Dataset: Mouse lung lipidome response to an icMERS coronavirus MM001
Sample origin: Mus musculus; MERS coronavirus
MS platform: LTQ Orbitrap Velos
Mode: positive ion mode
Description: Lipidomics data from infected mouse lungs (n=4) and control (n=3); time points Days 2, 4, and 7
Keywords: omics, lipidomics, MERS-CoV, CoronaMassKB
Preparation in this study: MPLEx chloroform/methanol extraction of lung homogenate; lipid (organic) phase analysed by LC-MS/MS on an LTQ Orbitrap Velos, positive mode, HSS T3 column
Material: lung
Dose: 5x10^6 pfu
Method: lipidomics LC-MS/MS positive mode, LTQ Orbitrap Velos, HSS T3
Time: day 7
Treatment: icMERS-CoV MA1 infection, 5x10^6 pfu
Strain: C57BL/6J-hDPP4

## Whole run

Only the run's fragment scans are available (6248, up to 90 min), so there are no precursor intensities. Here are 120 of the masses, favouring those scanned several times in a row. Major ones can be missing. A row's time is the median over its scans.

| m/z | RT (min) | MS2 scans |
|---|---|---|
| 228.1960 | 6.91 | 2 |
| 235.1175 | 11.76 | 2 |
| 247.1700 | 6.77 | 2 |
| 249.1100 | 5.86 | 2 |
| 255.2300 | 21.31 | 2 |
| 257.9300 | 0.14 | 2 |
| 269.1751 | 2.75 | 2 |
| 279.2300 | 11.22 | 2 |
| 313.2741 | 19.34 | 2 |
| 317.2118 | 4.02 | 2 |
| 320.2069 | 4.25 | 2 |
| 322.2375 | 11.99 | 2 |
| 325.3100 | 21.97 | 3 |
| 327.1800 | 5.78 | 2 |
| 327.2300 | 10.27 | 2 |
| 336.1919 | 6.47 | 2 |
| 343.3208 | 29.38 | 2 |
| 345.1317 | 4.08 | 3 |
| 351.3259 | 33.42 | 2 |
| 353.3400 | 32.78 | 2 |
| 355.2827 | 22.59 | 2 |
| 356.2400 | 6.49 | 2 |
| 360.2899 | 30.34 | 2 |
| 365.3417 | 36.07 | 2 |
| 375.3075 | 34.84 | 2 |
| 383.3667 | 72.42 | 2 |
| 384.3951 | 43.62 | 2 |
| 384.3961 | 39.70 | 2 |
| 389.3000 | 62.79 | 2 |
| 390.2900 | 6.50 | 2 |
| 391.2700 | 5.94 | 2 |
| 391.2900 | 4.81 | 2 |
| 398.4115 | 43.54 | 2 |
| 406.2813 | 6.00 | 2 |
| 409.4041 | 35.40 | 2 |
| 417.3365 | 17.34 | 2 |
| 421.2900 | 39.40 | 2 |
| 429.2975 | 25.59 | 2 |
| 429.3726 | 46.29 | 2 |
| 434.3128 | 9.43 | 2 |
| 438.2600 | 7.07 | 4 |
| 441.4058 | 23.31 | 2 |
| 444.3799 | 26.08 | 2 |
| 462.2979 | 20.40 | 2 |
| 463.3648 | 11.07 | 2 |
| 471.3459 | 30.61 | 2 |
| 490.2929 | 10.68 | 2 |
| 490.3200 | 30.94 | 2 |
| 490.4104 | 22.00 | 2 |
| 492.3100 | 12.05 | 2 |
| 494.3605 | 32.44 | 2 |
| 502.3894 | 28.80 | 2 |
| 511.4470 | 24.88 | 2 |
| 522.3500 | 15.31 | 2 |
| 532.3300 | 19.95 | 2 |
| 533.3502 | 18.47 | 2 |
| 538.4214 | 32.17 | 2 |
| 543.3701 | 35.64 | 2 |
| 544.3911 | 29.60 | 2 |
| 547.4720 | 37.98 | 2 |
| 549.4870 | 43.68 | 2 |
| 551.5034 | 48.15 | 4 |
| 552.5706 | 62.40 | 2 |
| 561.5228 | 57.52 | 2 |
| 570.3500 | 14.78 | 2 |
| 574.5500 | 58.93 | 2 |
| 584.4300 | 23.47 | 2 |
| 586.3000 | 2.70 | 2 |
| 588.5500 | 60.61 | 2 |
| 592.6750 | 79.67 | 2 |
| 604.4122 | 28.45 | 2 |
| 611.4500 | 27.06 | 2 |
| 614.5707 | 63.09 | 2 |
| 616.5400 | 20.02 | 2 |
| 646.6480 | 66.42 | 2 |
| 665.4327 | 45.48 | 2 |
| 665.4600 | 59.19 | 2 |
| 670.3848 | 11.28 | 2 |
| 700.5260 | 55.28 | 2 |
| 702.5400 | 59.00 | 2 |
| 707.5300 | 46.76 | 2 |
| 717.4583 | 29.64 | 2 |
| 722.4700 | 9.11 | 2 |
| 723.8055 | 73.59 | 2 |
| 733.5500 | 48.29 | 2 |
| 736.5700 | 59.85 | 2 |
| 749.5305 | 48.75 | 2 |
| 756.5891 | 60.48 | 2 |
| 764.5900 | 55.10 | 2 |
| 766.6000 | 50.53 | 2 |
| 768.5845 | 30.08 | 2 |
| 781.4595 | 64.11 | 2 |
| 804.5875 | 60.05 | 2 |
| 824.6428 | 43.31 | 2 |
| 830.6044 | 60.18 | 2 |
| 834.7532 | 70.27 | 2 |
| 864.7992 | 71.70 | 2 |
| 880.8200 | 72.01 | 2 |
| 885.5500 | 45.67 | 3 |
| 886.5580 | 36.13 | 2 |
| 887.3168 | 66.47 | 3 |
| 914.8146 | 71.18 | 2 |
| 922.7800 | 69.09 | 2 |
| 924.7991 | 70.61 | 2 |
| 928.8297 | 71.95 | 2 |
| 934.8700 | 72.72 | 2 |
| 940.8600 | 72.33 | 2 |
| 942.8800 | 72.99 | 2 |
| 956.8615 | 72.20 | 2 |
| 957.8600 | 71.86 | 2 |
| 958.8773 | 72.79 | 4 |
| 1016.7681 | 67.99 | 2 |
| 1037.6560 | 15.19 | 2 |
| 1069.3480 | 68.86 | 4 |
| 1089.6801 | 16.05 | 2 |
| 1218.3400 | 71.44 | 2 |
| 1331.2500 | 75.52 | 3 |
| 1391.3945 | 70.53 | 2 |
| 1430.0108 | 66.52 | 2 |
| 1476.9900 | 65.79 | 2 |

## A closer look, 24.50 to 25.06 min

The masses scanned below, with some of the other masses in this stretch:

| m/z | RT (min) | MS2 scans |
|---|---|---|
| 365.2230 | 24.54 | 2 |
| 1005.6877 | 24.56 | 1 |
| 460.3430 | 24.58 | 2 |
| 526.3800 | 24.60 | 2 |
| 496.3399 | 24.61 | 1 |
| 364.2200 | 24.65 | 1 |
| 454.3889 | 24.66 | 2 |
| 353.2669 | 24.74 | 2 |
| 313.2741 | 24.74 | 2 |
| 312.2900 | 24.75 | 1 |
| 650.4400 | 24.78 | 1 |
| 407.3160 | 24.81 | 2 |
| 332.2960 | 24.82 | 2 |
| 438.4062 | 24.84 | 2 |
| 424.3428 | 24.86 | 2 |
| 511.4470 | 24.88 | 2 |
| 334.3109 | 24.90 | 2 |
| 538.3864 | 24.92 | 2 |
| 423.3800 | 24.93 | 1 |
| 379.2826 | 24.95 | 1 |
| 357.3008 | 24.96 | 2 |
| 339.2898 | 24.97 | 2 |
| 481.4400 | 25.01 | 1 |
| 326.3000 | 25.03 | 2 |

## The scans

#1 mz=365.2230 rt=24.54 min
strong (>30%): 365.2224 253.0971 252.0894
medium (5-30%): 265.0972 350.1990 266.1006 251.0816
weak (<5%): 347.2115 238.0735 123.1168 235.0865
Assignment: C23H29N2O2+; most likely C23H28N2O2 as [M+H]+. No structure assigned. (p = 1.00). Class: Anthracenes.
Chance of each structure for C23H28N2O2 [M+H]+: 1-(methylamino)-4-(octylamino)anthracene-9,10-dione, CCCCCCCCNc1ccc(NC)c2c1C(=O)c1ccccc1C2=O: 0.48; 1-(2-ethylhexylamino)-4-(methylamino)anthracene-9,10-dione, CCCCC(CC)CNc1ccc(NC)c2c1C(=O)c1ccccc1C2=O: 0.03; none of these: 0.49

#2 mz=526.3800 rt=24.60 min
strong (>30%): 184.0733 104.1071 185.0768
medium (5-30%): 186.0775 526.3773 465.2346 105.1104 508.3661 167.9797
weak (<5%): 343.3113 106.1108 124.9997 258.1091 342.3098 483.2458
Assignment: Best ion formula, uncertain: C26H55NO7P+. What was isolated is the M+2 isotope of that ion. (p = 0.67)

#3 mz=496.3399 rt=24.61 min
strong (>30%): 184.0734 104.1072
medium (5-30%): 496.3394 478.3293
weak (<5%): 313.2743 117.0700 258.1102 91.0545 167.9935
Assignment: Level 3: LPC 16:0 | C24H50NO7P | [M+H]+.

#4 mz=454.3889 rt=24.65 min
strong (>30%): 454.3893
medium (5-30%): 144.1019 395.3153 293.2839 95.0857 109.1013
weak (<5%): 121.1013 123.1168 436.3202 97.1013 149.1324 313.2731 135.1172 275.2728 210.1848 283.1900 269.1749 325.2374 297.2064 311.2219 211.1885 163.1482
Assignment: Composition C27H52NO4+; not identified further. (p = 0.94) Class: Fatty Acyls.

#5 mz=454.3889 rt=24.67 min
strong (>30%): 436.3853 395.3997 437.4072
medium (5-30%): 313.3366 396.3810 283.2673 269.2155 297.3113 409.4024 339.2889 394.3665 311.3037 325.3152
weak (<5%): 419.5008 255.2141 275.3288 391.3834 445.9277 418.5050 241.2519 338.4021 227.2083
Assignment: Best ion formula, uncertain: C27H52NO4+.

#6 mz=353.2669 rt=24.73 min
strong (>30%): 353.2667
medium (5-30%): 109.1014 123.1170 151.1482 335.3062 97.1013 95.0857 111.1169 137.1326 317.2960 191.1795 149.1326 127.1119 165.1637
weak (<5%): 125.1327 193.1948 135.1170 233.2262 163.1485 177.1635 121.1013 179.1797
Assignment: Best ion formula, uncertain: C21H37O4+. This spectrum alone may not be enough to confirm it. (p = 0.61)

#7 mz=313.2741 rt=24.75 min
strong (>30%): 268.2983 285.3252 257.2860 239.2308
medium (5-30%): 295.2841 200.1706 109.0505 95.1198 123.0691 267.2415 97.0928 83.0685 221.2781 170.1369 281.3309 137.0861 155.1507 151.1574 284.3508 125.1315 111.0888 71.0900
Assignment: Composition C19H37O3+; not identified further. A better scan would help confirm this. Much of the strong signal is not assigned to this ion.

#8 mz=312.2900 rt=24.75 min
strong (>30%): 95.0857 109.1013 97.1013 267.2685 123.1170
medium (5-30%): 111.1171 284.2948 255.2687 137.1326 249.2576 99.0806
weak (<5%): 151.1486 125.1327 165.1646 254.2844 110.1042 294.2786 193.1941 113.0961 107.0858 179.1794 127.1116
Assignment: C19H38NO2+; most likely C19H37NO2 as [M+H]+. No structure assigned. (p = 0.86).
Chance of each structure for C19H37NO2 [M+H]+: CCCCCCCCCCCCCCCC(=O)CCNC=O (in silico): 0.15; N-formyloctadecanamide, CCCCCCCCCCCCCCCCCC(=O)NC=O: 0.03; none of these: 0.82

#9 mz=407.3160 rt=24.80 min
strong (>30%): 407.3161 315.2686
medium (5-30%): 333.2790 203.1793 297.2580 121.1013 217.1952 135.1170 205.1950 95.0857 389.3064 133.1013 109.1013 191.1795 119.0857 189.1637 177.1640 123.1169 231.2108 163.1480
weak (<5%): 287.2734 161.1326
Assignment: C25H43O4+; most likely C25H42O4 as [M+H]+. No structure assigned. (p = 0.98)

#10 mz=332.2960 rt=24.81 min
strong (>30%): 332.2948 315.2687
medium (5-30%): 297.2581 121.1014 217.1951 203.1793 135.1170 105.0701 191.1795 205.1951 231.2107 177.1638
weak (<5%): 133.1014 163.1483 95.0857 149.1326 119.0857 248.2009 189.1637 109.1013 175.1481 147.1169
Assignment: Composition C22H38NO+; not identified further. (p = 1.00) Class: Fatty Acyls.

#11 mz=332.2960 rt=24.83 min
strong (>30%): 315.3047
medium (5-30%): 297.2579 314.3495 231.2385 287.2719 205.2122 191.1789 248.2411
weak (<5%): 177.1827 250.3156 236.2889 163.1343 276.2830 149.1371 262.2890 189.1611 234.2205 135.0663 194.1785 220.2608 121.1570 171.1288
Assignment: Losses from the precursor: H2O + NH3 to 297.2579. Composition C22H38NO+; not identified further. A better scan would help confirm this. Much of the strong signal is not assigned to this ion.

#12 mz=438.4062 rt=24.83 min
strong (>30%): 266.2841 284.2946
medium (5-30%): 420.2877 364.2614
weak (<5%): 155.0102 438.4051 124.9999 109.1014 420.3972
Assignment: Ranked ion formulas (unconfirmed): C26H52N3O2+ 0.12. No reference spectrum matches.

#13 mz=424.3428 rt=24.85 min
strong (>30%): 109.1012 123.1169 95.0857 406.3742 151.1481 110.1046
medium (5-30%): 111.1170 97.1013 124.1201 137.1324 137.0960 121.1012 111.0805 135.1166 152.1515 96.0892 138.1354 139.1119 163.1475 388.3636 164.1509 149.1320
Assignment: Best ion formula, uncertain: C25H46NO4+. (p = 0.88).
Chance of each structure for C25H42O4 [M+NH4]+: C=C1CCCC2C1(C)CCC(C)C2(C)CCC1(C)CCC(C(C)C(=O)OC)OO1: 0.11; Diacarnoxide d, COC(=O)C(C)C1CCC(C)(CCCC(C)=CCC2C(C)=CCCC2(C)C)OO1: 0.05; COC(=O)C(C)C1CCC(C)(CCC=C(C)CCC2=C(C)CCCC2(C)C)OO1: 0.03; none of these: 0.81

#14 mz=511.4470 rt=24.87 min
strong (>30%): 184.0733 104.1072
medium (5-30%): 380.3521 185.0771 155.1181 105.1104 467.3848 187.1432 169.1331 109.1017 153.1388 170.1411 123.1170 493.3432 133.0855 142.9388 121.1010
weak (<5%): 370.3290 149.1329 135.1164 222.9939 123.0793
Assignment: Small ions: 153.1388 C9H17N2+, 123.1170 C9H15+, 121.1010 C9H13+, 109.1017 C8H13+, 104.1072 C5H14NO+. Formula: undetermined. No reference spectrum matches.

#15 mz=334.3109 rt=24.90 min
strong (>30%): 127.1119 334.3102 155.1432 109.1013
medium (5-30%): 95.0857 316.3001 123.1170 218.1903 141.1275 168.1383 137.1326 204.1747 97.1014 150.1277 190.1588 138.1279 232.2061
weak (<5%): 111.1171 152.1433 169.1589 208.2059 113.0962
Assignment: Composition C22H40NO+; not identified further. (p = 0.98)

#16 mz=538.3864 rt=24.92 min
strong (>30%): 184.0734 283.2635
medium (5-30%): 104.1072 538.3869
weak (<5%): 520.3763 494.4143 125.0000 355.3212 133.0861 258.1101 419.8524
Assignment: Lipid: LPC 19:0 (C27H56NO7P, [M+H]+).

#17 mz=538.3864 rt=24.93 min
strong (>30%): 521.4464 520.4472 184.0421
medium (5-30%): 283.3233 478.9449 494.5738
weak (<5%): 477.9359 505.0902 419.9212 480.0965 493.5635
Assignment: Best ion formula, uncertain: C27H57NO7P+. Much of the strong signal is not assigned to this ion.

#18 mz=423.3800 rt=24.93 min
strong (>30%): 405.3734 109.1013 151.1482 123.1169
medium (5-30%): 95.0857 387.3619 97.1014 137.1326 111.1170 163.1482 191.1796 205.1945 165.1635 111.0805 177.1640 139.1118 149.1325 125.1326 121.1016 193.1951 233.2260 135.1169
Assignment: Composition C27H51O3+; not identified further. (p = 0.93)

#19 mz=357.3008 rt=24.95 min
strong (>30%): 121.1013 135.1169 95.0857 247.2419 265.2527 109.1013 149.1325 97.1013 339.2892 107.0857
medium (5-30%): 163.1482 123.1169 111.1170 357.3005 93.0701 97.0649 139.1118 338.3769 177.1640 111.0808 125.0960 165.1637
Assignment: C21H40O4, seen as [M+H]+: MG 18:1. Belongs to monoacylglycerol.

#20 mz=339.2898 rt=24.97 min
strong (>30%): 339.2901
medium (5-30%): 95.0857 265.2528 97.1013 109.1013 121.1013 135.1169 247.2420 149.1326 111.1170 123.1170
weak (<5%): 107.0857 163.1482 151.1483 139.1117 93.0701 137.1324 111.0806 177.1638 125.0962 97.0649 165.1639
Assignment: Composition C21H39O3+; not identified further. (p = 1.00)

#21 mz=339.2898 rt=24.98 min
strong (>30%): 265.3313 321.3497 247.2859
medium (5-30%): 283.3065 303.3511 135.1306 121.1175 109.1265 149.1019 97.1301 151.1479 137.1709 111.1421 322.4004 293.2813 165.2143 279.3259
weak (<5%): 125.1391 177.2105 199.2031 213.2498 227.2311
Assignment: Composition C21H39O3+; not identified further. A better scan would help confirm this. Much of the strong signal is not assigned to this ion.

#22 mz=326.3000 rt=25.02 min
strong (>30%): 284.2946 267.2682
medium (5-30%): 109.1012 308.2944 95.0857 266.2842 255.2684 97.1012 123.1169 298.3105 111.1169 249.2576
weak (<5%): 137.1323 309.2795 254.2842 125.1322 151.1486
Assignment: Small ions: 123.1169 C9H15+, 111.1169 C8H15+, 109.1012 C8H13+, 97.1012 C7H13+, 95.0857 C7H11+. Formula: undetermined. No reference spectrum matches.

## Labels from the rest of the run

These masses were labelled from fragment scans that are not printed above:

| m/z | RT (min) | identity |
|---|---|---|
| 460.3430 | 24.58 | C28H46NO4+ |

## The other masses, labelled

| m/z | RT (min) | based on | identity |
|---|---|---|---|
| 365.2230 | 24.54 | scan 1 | probably C23H28N2O2 [M+H]+ |
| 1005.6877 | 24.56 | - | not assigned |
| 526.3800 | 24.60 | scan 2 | perhaps an isotope peak of C26H55NO7P+ |
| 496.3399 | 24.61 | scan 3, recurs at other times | LPC 16:0, C24H50NO7P [M+H]+ (perhaps background, or a peak's tail) |
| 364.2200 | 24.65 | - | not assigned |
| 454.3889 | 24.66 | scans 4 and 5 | C27H52NO4+ |
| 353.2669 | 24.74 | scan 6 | tentatively C21H37O4+ |
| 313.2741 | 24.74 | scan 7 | probably C19H37O3+ (the spectrum may be mixed) |
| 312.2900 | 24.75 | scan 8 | probably C19H37NO2 [M+H]+ |
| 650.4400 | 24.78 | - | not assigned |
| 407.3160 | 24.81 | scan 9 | probably C25H42O4 [M+H]+ |
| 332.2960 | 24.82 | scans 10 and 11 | C22H38NO+ |
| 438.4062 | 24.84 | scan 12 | not assigned |
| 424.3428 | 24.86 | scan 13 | tentatively C25H46NO4+ |
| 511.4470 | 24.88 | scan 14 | not assigned |
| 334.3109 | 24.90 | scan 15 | C22H40NO+ |
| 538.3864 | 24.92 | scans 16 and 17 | LPC 19:0, C27H56NO7P [M+H]+ |
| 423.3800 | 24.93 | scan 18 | C27H51O3+ |
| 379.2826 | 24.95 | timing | probably [M+Na]+ of the molecule that gives 357.3008 (putatively MG 18:1) |
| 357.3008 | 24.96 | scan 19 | putatively MG 18:1, C21H40O4 [M+H]+ |
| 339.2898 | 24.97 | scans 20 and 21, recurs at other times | C21H39O3+ (perhaps background, or a peak's tail) |
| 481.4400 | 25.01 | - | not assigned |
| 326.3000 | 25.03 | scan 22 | not assigned |

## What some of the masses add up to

- At 24.96 min, 2 masses probably come from one molecule, putatively MG 18:1 (C21H40O4): 357.3008 [M+H]+ and 379.2826 [M+Na]+.